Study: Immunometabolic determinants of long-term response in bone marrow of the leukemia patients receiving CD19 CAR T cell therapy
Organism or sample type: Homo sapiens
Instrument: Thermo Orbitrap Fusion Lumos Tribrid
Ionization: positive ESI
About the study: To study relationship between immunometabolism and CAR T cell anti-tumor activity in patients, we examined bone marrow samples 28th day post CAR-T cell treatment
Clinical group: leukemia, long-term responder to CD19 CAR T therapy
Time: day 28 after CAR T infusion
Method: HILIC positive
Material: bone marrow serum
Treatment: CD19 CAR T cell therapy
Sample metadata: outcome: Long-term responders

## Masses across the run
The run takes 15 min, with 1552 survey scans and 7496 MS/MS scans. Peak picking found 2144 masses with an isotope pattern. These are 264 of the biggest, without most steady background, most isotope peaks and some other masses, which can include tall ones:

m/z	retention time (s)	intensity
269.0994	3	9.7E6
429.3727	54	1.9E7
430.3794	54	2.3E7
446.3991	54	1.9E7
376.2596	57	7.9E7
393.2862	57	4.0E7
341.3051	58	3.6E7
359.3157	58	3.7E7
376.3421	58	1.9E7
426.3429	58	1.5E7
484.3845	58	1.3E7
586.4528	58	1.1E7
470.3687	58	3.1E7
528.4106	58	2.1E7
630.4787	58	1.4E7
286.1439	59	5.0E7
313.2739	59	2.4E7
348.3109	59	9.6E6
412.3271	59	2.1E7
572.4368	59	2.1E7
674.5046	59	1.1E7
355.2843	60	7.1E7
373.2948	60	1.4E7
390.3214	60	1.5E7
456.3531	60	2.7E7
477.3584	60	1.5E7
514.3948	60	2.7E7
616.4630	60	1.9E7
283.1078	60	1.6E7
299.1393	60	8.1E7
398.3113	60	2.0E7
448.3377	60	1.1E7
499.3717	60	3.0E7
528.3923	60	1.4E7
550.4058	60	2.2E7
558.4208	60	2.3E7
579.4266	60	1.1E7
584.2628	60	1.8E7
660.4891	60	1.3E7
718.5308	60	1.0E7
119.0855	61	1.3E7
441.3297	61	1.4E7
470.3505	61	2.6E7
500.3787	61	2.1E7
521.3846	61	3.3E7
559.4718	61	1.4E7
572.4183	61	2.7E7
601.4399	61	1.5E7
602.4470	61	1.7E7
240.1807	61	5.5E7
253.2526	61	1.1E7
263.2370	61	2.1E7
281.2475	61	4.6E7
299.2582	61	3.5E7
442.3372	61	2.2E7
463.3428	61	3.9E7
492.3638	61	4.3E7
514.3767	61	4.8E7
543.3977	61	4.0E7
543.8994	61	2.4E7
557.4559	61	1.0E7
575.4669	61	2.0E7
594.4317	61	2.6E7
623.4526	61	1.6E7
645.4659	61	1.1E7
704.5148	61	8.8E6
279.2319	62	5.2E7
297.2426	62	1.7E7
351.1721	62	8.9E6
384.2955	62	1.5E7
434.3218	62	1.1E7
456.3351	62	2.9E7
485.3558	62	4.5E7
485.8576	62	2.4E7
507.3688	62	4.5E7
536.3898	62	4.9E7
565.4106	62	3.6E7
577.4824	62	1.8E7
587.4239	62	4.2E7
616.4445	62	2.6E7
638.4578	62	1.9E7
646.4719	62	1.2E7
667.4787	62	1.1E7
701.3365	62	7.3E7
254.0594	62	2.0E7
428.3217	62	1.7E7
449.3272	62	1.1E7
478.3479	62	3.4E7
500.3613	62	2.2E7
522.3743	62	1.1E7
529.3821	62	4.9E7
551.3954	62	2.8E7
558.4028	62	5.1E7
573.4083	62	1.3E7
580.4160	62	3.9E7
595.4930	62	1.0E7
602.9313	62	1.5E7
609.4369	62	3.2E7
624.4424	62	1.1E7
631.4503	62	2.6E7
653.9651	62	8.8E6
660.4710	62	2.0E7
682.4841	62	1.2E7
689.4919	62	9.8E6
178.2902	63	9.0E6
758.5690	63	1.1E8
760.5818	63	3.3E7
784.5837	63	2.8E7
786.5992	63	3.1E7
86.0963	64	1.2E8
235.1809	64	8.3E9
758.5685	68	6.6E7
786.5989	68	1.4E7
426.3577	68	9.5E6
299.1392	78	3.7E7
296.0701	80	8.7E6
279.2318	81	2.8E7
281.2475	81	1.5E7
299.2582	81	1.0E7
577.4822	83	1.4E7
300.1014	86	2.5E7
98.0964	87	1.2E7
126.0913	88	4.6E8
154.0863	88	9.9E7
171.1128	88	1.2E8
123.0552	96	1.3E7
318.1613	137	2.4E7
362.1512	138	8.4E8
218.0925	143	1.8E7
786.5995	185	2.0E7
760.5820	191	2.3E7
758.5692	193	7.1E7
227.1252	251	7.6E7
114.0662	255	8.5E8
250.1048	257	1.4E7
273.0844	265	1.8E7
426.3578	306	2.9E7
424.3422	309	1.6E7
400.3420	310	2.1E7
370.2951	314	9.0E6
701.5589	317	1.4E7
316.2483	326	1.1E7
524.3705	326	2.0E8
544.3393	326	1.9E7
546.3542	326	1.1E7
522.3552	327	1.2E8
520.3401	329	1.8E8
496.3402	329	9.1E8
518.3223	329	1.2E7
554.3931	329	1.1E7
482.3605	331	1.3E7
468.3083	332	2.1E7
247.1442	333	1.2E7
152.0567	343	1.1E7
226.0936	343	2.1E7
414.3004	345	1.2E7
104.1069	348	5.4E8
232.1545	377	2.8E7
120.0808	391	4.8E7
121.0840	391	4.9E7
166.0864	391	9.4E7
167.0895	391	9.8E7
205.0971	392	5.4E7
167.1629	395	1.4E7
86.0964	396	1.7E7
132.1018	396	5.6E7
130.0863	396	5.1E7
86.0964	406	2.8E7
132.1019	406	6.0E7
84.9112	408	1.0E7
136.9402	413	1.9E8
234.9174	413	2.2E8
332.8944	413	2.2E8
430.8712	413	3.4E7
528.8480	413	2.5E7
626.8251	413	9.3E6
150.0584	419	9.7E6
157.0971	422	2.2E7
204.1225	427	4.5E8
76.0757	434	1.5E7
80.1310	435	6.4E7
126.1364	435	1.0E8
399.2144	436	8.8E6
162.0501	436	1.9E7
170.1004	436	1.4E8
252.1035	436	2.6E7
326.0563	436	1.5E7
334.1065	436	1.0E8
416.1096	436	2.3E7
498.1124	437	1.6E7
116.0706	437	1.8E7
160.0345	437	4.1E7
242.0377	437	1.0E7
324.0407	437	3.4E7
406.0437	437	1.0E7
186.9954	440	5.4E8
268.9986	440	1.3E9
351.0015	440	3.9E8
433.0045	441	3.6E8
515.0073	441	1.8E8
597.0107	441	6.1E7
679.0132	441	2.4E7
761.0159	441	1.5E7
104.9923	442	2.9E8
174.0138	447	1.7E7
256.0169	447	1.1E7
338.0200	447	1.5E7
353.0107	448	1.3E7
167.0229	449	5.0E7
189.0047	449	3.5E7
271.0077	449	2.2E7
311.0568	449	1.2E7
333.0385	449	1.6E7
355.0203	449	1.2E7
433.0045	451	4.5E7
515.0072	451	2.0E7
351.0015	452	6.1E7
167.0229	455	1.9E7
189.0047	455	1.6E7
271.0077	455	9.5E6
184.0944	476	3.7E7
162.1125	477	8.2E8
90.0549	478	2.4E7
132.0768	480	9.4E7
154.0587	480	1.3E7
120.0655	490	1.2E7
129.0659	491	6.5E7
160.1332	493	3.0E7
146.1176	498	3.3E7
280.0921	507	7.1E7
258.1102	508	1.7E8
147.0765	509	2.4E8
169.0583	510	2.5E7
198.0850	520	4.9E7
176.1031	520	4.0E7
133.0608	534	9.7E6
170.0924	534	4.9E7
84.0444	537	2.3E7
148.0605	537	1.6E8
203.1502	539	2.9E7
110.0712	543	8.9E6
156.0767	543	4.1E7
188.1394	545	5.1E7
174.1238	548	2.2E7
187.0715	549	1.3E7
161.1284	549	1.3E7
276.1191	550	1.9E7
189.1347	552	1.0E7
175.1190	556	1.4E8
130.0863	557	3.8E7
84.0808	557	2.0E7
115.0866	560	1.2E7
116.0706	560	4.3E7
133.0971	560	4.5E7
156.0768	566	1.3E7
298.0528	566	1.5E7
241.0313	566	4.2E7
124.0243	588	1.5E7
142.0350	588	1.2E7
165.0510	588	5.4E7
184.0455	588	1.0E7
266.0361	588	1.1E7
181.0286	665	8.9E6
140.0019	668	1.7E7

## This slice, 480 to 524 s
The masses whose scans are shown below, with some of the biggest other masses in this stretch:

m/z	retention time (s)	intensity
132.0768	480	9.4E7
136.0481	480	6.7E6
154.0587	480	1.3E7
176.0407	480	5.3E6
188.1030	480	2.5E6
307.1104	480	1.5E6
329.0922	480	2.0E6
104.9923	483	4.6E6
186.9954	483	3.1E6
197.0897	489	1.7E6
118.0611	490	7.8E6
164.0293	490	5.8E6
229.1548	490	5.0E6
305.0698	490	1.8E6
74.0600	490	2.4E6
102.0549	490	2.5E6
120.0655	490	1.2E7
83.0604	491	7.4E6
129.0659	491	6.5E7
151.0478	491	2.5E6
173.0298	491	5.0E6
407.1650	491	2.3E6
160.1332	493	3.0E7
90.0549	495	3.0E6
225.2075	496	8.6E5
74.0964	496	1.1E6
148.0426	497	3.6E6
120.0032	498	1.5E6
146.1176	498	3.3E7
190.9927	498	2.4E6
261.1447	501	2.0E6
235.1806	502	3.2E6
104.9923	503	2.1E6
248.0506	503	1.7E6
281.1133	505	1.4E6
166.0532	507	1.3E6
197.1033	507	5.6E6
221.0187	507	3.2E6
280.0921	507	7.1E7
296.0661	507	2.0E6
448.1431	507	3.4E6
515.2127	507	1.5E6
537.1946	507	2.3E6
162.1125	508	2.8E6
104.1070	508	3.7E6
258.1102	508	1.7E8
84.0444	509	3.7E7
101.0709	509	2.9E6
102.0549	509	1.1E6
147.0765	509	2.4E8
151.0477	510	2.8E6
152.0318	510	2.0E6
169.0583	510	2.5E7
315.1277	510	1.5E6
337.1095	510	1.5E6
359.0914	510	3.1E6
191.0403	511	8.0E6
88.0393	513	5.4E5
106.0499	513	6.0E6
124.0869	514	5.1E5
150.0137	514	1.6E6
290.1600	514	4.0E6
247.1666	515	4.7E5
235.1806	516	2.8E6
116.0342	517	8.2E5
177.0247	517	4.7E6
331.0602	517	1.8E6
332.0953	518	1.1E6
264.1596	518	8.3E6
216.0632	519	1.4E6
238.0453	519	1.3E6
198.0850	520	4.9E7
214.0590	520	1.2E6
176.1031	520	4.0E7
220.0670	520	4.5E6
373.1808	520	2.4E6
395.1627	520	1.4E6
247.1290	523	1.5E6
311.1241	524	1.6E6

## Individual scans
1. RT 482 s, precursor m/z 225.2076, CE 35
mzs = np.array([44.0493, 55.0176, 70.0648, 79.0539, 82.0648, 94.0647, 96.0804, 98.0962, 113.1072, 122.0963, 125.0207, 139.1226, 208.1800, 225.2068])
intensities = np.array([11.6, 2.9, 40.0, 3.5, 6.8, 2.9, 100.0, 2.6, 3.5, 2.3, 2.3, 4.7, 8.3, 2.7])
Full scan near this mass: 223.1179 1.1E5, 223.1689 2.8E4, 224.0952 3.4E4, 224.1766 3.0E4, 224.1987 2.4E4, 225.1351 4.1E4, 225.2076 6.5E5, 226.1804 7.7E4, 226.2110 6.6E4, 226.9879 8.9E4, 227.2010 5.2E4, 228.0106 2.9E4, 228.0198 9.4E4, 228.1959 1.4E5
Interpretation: Fragments: 96.0804 C6H10N+, 70.0648 C4H8N+. Ion C12H25N4+, likely [M+H]+ of C12H24N4; structure open. Confidence 0.91.
Candidates for C12H24N4 [M+H]+, with the chance of each:
- CC1CC2NC(C)NC3NC(C)CC(N1)C23 0.16
- 5,12-dimethyl-1,4,8,11-tetrazacyclotetradeca-4,11-diene, CC1=NCCNCCC(C)=NCCNCC1 0.08
- CC1CC2NC(C)CC3NC(C)CC(N1)N32 0.07
- not listed 0.69

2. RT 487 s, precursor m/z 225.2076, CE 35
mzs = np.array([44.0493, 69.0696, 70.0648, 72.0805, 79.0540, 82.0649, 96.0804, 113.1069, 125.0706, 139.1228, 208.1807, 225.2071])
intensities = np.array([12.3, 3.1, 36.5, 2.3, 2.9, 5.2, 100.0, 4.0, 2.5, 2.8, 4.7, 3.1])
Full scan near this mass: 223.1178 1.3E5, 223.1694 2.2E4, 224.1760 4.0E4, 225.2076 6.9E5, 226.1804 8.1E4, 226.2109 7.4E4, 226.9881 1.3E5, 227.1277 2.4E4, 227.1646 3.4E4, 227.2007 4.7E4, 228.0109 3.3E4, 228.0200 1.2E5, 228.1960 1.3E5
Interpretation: Assigned product ions: 96.0804 C6H10N+, 82.0649 C5H8N+, 70.0648 C4H8N+, 44.0493 C2H6N+. Ion C12H25N4+, likely [M+H]+ of C12H24N4; structure open. Confidence 0.91.
Candidates for C12H24N4 [M+H]+, with the chance of each:
- CC1CC2NC(C)NC3NC(C)CC(N1)C23 0.16
- 5,12-dimethyl-1,4,8,11-tetrazacyclotetradeca-4,11-diene, CC1=NCCNCCC(C)=NCCNCC1 0.08
- CC1CC2NC(C)CC3NC(C)CC(N1)N32 0.07
- not listed 0.69

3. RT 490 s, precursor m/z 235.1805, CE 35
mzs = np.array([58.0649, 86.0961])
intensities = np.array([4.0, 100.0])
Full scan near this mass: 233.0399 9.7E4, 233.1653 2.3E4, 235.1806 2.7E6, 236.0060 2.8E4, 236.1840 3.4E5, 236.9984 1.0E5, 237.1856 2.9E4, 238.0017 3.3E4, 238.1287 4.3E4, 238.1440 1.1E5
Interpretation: Ion C14H23N2O+, likely [M+H]+ of C14H22N2O; structure open. Confidence 0.99.

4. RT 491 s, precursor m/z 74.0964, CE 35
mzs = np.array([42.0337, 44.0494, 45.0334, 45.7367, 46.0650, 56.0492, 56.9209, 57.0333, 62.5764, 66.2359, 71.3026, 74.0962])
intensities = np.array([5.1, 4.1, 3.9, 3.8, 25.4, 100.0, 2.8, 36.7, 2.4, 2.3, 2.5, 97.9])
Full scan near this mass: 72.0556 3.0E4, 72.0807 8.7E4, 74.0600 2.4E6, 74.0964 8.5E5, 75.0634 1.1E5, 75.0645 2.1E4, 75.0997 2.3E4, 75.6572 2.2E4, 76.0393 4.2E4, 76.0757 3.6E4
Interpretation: Ion formula C4H12N+; adduct and structure open. A better scan would help confirm this. The spectrum may be mixed.

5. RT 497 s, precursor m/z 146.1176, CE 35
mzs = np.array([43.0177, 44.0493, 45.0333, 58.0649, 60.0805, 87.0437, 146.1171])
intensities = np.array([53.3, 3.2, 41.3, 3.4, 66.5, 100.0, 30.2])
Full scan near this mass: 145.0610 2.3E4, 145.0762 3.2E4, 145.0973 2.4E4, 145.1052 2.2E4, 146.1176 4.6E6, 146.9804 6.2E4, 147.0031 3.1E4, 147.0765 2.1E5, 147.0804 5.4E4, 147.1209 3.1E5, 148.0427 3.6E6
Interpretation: Fragment formulas: 87.0437 C4H7O2+, 60.0805 C3H10N+, 45.0333 C2H5O+, 43.0177 C2H3O+. Ion C7H16NO2+, likely [M]+ of C7H16NO2; structure open. Confidence 0.90.
Candidates for C7H16NO2 [M]+, with the chance of each:
- Deoxycarnitine, C[N+](C)(C)CCCC(=O)O 0.37
- Acetylcholine, CC(=O)OCC[N+](C)(C)C 0.10
- not listed 0.53

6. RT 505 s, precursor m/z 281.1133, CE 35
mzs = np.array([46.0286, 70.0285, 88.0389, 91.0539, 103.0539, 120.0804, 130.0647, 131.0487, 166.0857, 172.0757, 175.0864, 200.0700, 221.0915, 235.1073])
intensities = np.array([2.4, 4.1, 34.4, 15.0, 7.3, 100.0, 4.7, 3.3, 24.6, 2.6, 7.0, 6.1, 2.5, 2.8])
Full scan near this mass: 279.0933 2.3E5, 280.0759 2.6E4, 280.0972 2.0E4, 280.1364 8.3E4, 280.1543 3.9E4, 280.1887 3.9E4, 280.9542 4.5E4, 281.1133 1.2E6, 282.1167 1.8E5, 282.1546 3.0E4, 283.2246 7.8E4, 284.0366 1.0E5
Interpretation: Fragments: 166.0857 C9H12NO2+, 120.0804 C8H10N+, 88.0389 C3H6NO2+. C13H16N2O5, seen as [M+H]+. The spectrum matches Asp-Phe, c1(CC(N=C(O)C(N)CC(=O)O)C(=O)O)ccccc1 (MSI level 2).

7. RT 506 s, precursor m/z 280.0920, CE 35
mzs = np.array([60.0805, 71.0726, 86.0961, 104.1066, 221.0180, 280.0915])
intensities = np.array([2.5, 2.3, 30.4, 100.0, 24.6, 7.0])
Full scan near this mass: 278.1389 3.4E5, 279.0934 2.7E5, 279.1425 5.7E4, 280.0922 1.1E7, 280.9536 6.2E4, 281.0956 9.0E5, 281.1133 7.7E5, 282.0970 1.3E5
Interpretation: Assigned product ions: 221.0180 C5H11NaO6P+, 104.1066 C5H14NO+, 86.0961 C5H12N+, 60.0805 C3H10N+. Glycero-3-phosphocholine, C8H20NO6P, [M+Na]+, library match (level 2). SMILES C[N+](C)(C)CCOP(=O)([O-])OCC(O)CO

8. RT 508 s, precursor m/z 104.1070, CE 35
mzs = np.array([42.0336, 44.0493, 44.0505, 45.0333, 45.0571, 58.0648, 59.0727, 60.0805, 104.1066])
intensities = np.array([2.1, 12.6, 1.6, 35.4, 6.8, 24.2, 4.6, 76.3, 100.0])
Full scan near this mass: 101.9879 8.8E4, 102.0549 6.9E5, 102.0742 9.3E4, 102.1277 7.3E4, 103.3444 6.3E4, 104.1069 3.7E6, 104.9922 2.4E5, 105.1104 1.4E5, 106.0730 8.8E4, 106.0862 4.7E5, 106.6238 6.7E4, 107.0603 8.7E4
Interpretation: Elutes with scan 7, which has this ion among its fragments, so it may be a piece formed before the scan. From this scan alone: Neutral losses: C3H9N (trimethylamine) to 45.0333. Diagnostic: 60.0805 protonated trimethylamine, 58.0648 dimethyliminium. [M]+ of Choline (C5H14NO); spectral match. C[N+](C)(C)CCO

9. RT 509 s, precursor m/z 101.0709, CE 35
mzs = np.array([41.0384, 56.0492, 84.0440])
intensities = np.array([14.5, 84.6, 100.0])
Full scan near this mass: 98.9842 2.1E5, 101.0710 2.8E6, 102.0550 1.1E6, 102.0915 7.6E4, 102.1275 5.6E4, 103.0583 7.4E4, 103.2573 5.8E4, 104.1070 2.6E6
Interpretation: Fragments: 84.0440 C4H6NO+, 56.0492 C3H6N+, 41.0384 C3H5+. Ion formula C4H9N2O+; adduct and structure open. Confidence 1.00.

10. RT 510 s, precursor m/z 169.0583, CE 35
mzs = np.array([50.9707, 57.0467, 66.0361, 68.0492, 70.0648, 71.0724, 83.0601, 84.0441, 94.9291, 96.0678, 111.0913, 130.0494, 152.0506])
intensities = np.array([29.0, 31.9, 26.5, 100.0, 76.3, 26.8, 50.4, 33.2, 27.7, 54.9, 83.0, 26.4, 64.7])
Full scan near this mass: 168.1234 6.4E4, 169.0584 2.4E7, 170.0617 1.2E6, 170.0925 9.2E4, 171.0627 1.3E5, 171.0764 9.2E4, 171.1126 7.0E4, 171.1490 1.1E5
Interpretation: Likely Glutamine, NC(=O)CCC(N)C(=O)O (C5H10N2O3, [M+Na]+). This ion alone may not settle the call. Confidence 0.87.

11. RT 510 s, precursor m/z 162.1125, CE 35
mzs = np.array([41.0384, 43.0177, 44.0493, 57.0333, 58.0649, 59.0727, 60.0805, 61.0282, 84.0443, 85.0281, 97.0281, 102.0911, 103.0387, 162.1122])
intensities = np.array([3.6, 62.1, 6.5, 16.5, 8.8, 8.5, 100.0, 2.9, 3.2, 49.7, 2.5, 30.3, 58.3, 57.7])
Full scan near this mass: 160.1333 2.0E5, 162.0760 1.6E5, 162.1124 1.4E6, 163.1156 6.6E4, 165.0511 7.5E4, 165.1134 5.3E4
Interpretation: Assigned ions: 103.0387 C4H7O3+, 60.0805 C3H10N+, 43.0177 C2H3O+. Ion formula C7H16NO3+; adduct and structure open. Confidence 1.00. Likely class: Organonitrogen compounds.

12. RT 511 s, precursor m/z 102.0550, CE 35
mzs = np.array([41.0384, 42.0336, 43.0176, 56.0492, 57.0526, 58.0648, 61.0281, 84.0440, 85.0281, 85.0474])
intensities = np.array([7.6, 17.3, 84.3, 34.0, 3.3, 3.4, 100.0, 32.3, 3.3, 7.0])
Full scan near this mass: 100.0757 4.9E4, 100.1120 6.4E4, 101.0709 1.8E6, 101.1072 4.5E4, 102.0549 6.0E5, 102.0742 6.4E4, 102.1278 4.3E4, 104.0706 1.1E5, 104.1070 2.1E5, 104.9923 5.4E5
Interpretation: Fragment formulas: 61.0281 C2H5O2+, 43.0176 C2H3O+. Ion formula C4H8NO2+; adduct and structure open. Confidence 1.00.

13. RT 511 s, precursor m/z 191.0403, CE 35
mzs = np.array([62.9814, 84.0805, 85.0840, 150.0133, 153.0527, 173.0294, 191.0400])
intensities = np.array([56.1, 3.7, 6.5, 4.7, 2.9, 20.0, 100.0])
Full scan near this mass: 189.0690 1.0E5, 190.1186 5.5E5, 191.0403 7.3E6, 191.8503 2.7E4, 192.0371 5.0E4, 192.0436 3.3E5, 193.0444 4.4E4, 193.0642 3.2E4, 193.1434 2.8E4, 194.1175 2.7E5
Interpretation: Elutes with scan 10, and together they fit one molecule, C5H10N2O3, as [M+Na]+ there and [M+2Na-H]+ here. Without that clue: Neutral losses: H2O to 173.0294.

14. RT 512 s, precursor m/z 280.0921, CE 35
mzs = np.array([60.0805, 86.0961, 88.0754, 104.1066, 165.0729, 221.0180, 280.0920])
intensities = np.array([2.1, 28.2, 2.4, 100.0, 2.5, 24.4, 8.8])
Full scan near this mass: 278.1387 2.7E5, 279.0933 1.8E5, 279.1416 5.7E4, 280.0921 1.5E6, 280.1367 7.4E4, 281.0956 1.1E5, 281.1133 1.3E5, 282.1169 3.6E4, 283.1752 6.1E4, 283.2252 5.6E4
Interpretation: The precursor loses C3H9N (trimethylamine) to 221.0180. Characteristic ions: 104.1066 choline. Neutral formula C8H20NO6P ([M+Na]+); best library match Glycero-3-phosphocholine, SMILES C[N+](C)(C)CCOP(=O)([O-])OCC(O)CO. No standard was run, so an isomer is possible.

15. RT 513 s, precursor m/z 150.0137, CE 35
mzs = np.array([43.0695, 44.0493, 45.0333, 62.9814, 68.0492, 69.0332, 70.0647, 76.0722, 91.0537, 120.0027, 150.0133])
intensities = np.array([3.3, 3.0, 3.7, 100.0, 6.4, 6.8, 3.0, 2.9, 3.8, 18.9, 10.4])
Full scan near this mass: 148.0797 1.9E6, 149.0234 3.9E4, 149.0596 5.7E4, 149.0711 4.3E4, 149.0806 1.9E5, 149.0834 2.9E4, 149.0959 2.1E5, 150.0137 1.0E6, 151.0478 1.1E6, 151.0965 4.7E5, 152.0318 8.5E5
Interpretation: Neutral losses: CH2O to 120.0027.

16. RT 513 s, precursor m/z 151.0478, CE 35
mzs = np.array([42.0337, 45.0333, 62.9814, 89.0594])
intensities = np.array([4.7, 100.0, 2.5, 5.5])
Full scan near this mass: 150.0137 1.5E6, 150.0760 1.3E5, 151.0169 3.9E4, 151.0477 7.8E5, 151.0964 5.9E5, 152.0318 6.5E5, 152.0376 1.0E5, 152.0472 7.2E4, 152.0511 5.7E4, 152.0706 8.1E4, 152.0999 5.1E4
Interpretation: Best ion formula, uncertain: C5H8N2NaO2+. This ion alone may not settle the call. Confidence 0.76.

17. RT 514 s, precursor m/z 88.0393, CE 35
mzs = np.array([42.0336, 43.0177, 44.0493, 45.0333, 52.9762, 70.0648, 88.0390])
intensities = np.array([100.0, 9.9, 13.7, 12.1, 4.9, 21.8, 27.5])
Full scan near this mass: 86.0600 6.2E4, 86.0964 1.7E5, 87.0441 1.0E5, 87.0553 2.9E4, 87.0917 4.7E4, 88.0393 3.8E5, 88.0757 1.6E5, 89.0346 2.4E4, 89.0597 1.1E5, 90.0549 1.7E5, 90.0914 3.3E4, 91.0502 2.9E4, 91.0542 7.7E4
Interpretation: Fragments: 45.0333 C2H5O+, 44.0493 C2H6N+, 43.0177 C2H3O+, 42.0336 C2H4N+. Ion C3H6NO2+, likely [M+H]+ of C3H5NO2; structure open. Confidence 0.96.
Candidates for C3H5NO2 [M+H]+, with the chance of each:
- aziridine-2-carboxylic acid, O=C(O)C1CN1 0.06
- 2-iminiopropanoate, CC(=N)C(=O)O 0.06
- not listed 0.88

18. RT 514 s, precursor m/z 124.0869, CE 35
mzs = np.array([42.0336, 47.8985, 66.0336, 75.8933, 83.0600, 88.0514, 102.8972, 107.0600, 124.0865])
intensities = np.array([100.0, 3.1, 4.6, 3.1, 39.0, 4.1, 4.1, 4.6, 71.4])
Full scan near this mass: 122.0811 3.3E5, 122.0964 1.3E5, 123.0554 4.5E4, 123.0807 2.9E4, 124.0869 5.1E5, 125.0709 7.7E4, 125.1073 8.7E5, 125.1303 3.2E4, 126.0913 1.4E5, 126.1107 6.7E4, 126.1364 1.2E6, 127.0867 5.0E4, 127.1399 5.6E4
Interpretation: Assigned ions: 83.0600 C4H7N2+, 42.0336 C2H4N+. Ion formula C6H10N3+; adduct and structure open. Confidence 0.98.

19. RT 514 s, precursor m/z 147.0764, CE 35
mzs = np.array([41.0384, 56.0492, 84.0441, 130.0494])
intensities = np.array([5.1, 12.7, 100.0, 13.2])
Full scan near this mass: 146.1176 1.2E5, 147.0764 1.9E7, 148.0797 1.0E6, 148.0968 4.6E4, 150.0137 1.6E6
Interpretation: Elutes with scan 10, and together they fit one molecule, C5H10N2O3, as [M+Na]+ there and [M+H]+ here. Assigned product ions: 130.0494 C5H8NO3+, 84.0441 C4H6NO+, 56.0492 C3H6N+. C5H10N2O3, seen as [M+H]+. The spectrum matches Glutamine, N=C(O)CCC(N)C(=O)O (MSI level 2).

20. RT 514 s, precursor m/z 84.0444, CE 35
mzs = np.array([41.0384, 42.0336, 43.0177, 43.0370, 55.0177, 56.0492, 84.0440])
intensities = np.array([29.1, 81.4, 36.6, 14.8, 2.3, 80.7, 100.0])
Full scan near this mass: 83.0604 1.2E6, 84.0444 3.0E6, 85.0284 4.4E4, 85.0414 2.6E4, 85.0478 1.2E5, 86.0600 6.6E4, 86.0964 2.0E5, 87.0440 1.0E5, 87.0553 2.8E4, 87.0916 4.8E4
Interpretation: Appears at about the same time as scan 10, whose fragments include this mass, so it may be a piece formed before the scan. Without that clue: Assigned ions: 56.0492 C3H6N+, 43.0177 C2H3O+, 42.0336 C2H4N+. Ion formula C4H6NO+; adduct and structure open. May be an in-source fragment. Confidence 0.97.

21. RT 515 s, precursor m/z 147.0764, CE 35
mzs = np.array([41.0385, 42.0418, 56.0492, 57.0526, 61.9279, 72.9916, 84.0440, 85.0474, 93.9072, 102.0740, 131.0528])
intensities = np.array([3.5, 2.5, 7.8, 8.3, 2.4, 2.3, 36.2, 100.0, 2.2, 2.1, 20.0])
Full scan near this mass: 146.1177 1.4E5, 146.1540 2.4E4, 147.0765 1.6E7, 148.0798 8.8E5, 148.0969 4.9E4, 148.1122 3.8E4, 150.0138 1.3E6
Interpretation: Elutes with scan 10, and the two masses fit one molecule, C5H10N2O3, as [M+Na]+ there and [M+H]+ here. That would make the ion C5H11N2O3+.

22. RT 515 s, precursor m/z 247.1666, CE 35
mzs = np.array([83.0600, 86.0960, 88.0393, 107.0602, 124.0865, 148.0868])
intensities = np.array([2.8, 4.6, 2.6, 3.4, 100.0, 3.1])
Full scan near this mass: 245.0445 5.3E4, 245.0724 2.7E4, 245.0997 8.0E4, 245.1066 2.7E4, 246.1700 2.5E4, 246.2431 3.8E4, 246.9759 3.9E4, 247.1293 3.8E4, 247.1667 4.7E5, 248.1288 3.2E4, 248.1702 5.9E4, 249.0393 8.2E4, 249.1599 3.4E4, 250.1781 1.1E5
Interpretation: Fragment formulas: 124.0865 C6H10N3+, 86.0960 C5H12N+. Best ion formula, uncertain: C12H19N6+. Confidence 0.74.

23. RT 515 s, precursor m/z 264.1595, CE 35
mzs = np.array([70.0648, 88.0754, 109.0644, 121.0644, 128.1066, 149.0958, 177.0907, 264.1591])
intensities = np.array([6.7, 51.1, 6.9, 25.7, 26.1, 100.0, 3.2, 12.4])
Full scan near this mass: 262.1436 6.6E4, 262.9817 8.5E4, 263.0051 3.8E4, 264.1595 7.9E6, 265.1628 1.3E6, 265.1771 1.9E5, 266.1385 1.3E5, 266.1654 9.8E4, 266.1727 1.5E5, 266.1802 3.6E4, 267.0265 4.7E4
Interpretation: Fragment formulas: 149.0958 C10H13O+, 128.1066 C7H14NO+, 121.0644 C8H9O+, 109.0644 C7H9O+, 88.0754 C4H10NO+, 70.0648 C4H8N+. Ion formula C15H22NO3+; adduct and structure open. Confidence 1.00.

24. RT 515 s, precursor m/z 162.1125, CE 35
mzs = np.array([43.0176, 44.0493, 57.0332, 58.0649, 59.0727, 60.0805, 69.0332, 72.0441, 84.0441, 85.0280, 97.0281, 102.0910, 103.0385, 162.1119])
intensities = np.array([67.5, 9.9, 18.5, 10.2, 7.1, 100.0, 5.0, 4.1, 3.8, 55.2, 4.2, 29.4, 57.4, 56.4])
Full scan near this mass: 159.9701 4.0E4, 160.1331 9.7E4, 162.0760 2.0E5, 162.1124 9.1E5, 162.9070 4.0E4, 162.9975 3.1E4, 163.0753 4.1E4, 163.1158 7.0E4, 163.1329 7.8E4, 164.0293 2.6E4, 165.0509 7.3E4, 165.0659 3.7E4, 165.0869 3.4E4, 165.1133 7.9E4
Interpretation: Fragment formulas: 103.0385 C4H7O3+, 85.0280 C4H5O2+, 60.0805 C3H10N+, 43.0176 C2H3O+. Ion formula C7H16NO3+; adduct and structure open. Confidence 1.00.

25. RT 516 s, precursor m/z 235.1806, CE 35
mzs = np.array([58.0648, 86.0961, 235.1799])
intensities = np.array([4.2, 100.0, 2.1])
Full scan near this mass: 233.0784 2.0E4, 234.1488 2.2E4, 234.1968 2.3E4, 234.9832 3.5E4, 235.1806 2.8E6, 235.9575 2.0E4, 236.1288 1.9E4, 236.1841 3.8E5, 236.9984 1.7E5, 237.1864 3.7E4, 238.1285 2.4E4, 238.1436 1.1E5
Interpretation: Peaks explained: 86.0961 C5H12N+, 58.0648 C3H8N+. Ion C14H23N2O+, likely [M+H]+ of C14H22N2O; structure open. Confidence 0.99.

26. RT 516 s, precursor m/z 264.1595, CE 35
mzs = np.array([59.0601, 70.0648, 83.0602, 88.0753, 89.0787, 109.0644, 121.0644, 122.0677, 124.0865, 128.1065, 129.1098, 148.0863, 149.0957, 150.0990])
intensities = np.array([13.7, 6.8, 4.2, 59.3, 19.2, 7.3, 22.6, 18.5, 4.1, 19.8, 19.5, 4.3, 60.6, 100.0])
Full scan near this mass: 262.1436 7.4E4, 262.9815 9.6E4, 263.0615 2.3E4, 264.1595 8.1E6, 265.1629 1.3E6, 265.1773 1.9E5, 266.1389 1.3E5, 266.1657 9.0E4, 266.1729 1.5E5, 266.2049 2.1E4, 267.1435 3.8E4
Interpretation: Assigned ions: 149.0957 C10H13O+, 128.1065 C7H14NO+, 121.0644 C8H9O+, 109.0644 C7H9O+, 88.0753 C4H10NO+, 70.0648 C4H8N+. Ion C15H22NO3+, likely [M+H]+ of C15H21NO3; structure open. Some main peaks are unassigned, so the spectrum may be mixed.

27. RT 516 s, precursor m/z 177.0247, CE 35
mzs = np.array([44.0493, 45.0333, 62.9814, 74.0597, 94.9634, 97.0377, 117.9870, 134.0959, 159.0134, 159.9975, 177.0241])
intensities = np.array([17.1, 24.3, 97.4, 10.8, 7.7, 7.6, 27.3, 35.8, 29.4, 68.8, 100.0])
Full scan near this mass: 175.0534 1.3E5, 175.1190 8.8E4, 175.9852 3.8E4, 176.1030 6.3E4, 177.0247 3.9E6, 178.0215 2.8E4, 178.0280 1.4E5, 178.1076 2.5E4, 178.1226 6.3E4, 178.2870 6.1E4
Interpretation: Neutral losses: NH3 to 159.9975, H2O to 159.0134.

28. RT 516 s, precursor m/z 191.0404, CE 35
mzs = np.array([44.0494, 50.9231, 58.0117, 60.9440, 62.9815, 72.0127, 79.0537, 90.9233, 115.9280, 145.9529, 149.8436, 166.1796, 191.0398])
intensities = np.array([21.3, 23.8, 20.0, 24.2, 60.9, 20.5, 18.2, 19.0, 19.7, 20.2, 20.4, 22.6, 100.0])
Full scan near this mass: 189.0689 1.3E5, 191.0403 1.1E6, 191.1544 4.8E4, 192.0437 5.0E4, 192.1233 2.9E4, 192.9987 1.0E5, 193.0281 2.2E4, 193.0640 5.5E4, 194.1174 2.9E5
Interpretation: Appears at about the same time as scan 10, and the two masses fit one molecule, C5H10N2O3, as [M+Na]+ there and [M+2Na-H]+ here. Without that clue: Reads as inorganic or metal-containing ion. Confidence 0.65.

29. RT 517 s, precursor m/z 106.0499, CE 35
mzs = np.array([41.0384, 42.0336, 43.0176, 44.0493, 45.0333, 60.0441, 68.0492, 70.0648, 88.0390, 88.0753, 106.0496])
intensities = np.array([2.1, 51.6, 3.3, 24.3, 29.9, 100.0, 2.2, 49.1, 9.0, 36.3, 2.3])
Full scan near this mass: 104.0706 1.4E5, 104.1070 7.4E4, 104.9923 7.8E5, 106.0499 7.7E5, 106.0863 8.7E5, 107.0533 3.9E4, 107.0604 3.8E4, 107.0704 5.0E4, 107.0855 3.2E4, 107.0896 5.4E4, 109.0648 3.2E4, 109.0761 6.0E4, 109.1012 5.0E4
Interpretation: Assigned product ions: 60.0441 C2H6NO+, 45.0333 C2H5O+, 44.0493 C2H6N+, 42.0336 C2H4N+. Likely SERINE, NC(CO)C(=O)O (C3H7NO3, [M+H]+). Confidence 0.88. The spectrum may be mixed.
Candidates for C3H7NO3 [M+H]+, with the chance of each:
- SERINE, NC(CO)C(=O)O 0.88
- not listed 0.12

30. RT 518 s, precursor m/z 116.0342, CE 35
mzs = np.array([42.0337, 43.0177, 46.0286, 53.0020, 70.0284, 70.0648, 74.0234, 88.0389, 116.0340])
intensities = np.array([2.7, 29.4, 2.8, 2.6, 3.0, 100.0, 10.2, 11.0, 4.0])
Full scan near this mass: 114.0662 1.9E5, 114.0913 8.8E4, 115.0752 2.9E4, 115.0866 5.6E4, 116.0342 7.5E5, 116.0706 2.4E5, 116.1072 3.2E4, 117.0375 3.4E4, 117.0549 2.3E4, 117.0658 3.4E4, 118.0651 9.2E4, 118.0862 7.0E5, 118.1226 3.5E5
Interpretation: Fragments: 88.0389 C3H6NO2+, 43.0177 C2H3O+. Ion formula C4H6NO3+; adduct and structure open. Some main peaks are unassigned, so the spectrum may be mixed.

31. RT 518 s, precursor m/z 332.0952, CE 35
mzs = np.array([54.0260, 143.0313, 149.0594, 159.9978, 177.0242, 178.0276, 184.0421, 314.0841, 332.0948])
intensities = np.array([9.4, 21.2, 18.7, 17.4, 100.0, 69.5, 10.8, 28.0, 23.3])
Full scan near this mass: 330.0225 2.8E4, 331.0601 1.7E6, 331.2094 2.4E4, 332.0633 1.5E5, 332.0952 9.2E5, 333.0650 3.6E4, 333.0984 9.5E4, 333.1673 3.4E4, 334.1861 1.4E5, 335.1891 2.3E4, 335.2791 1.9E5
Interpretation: Candidate ion formulas, none certain: C17H18NO4S+ 0.54. If right, neutral C17H17NO4S, [M+H]+. Neutral losses: H2O to 314.0841.

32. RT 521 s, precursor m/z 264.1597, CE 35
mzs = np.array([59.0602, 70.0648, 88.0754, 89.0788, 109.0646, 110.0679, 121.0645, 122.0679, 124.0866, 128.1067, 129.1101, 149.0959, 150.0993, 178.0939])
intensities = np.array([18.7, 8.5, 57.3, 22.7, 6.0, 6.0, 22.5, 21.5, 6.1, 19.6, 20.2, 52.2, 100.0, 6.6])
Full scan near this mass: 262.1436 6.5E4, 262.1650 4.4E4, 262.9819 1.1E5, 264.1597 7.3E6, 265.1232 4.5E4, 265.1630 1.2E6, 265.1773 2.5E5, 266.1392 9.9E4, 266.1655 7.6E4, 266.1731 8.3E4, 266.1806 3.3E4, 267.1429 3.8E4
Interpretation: Assigned ions: 149.0959 C10H13O+, 88.0754 C4H10NO+. Ion C15H22NO3+, likely [M+H]+ of C15H21NO3; structure open. Some main peaks are unassigned, so the spectrum may be mixed.

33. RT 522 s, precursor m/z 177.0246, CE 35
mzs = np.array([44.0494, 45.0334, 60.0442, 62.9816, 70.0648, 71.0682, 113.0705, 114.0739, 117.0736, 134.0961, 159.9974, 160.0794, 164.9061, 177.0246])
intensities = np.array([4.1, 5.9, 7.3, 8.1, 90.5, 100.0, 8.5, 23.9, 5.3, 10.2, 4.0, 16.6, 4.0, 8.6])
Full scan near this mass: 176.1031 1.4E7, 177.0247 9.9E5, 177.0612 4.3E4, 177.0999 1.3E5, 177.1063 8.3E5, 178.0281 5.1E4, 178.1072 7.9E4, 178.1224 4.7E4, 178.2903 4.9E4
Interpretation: Unassigned. The spectrum may be mixed.

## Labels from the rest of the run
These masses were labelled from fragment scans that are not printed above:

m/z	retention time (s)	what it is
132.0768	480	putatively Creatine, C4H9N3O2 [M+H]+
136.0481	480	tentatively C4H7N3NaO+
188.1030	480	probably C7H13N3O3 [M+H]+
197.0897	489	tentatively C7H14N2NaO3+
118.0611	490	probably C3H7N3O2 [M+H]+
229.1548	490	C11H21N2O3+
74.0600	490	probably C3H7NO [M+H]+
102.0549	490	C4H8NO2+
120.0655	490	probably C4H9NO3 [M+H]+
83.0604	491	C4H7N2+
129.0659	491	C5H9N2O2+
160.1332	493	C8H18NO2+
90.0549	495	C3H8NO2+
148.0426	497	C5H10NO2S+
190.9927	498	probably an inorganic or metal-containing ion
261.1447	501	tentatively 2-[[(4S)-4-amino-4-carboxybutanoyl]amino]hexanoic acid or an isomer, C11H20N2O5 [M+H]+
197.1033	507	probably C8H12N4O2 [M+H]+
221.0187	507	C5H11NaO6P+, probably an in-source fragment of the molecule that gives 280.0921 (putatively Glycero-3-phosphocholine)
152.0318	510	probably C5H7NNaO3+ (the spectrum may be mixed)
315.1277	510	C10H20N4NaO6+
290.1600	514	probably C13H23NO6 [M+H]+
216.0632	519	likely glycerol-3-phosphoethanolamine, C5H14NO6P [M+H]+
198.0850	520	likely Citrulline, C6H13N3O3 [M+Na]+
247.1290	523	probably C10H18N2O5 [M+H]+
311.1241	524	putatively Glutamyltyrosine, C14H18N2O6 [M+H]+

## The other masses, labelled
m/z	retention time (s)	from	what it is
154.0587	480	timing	probably [M+Na]+ of the molecule that gives 132.0768 (putatively Creatine)
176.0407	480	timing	probably [M+2Na-H]+ of the molecule that gives 132.0768 (putatively Creatine)
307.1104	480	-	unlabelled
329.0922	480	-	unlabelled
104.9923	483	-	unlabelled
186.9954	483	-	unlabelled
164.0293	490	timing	probably [M+2Na-H]+ of the molecule that gives 120.0655 (C4H9NO3)
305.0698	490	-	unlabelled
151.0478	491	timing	probably [M+Na]+ of the molecule that gives 129.0659 (C5H8N2O2)
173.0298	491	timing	probably [M+2Na-H]+ of the molecule that gives 129.0659 (C5H8N2O2)
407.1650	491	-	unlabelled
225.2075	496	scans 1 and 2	probably C12H24N4 [M+H]+
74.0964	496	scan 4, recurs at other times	probably C4H12N+ (the spectrum may be mixed) (perhaps background, or a peak's tail)
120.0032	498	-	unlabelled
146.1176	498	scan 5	probably C7H16NO2 [M]+
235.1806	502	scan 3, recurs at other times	probably C14H22N2O [M+H]+ (perhaps background, or a peak's tail)
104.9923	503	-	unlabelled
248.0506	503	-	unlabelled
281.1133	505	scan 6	putatively Asp-Phe, C13H16N2O5 [M+H]+
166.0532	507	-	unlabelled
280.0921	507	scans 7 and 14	putatively Glycero-3-phosphocholine, C8H20NO6P [M+Na]+
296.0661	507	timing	probably [M+K]+ of the molecule that gives 280.0921 (putatively Glycero-3-phosphocholine)
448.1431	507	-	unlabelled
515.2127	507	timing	probably [2M+H]+ of the molecule that gives 280.0921 (putatively Glycero-3-phosphocholine)
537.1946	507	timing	probably [2M+Na]+ of the molecule that gives 280.0921 (putatively Glycero-3-phosphocholine)
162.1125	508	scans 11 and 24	C7H16NO3+
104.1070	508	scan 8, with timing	putatively Choline, C5H14NO [M]+, though it may just be an in-source fragment of the molecule that gives 280.0921 (putatively Glycero-3-phosphocholine)
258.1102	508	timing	probably [M+H]+ of the molecule that gives 280.0921 (putatively Glycero-3-phosphocholine)
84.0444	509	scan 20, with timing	C4H6NO+, probably an in-source fragment of the molecule that gives 147.0765 (putatively Glutamine)
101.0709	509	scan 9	C4H9N2O+
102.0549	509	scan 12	C4H8NO2+
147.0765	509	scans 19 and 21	putatively Glutamine, C5H10N2O3 [M+H]+
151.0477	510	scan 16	tentatively C5H8N2NaO2+
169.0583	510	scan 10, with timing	probably [M+Na]+ of the molecule that gives 147.0765 (putatively Glutamine)
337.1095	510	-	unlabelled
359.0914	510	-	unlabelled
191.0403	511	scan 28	probably an inorganic or metal-containing ion
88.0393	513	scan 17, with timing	probably [M+H-H2O]+ of the molecule that gives 106.0499 (likely SERINE)
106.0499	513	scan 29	likely SERINE, C3H7NO3 [M+H]+ (the spectrum may be mixed)
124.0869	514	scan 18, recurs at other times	C6H10N3+ (perhaps background, or a peak's tail)
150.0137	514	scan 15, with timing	probably [M+2Na-H]+ of the molecule that gives 106.0499 (likely SERINE)
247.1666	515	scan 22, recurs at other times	tentatively C12H19N6+ (perhaps background, or a peak's tail)
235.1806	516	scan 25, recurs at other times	probably C14H22N2O [M+H]+ (perhaps background, or a peak's tail)
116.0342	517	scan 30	probably C4H6NO3+ (the spectrum may be mixed)
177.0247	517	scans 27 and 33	unlabelled
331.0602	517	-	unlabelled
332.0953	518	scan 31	unlabelled
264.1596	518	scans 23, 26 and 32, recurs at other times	probably C15H21NO3 [M+H]+ (the spectrum may be mixed) (perhaps background, or a peak's tail)
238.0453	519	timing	probably [M+Na]+ of the molecule that gives 216.0632 (likely glycerol-3-phosphoethanolamine)
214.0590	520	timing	probably [M+K]+ of the molecule that gives 198.0850 (likely Citrulline)
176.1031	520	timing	probably [M+H]+ of the molecule that gives 198.0850 (likely Citrulline)
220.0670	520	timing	probably [M+2Na-H]+ of the molecule that gives 198.0850 (likely Citrulline)
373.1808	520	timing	probably [2M+Na]+ of the molecule that gives 198.0850 (likely Citrulline)
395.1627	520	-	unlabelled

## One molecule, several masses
- At 480 s, 3 masses probably come from one molecule, putatively Creatine (C4H9N3O2): 132.0768 [M+H]+, 154.0587 [M+Na]+ and 176.0407 [M+2Na-H]+.
- At 490 s, 2 masses probably come from one molecule, C4H9NO3: 120.0655 [M+H]+ and 164.0293 [M+2Na-H]+.
- At 491 s, 3 masses probably come from one molecule, C5H8N2O2: 129.0659 [M+H]+, 151.0478 [M+Na]+ and 173.0298 [M+2Na-H]+.
- At 507 s, 6 masses probably come from one molecule, putatively Glycero-3-phosphocholine (C8H20NO6P): 280.0921 [M+Na]+, 258.1102 [M+H]+, 296.0661 [M+K]+, 515.2127 [2M+H]+, 537.1946 [2M+Na]+ and 221.0187 fragment.
- At 509 s, 3 masses probably come from one molecule, putatively Glutamine (C5H10N2O3): 147.0765 [M+H]+, 169.0583 [M+Na]+ and 84.0444 fragment.
- At 513 s, 3 masses probably come from one molecule, likely SERINE (C3H7NO3): 106.0499 [M+H]+, 88.0393 [M+H-H2O]+ and 150.0137 [M+2Na-H]+.
- At 519 s, 2 masses probably come from one molecule, likely glycerol-3-phosphoethanolamine (C5H14NO6P): 216.0632 [M+H]+ and 238.0453 [M+Na]+.
- At 520 s, 5 masses probably come from one molecule, likely Citrulline (C6H13N3O3): 198.0850 [M+Na]+, 176.1031 [M+H]+, 214.0590 [M+K]+, 220.0670 [M+2Na-H]+ and 373.1808 [2M+Na]+.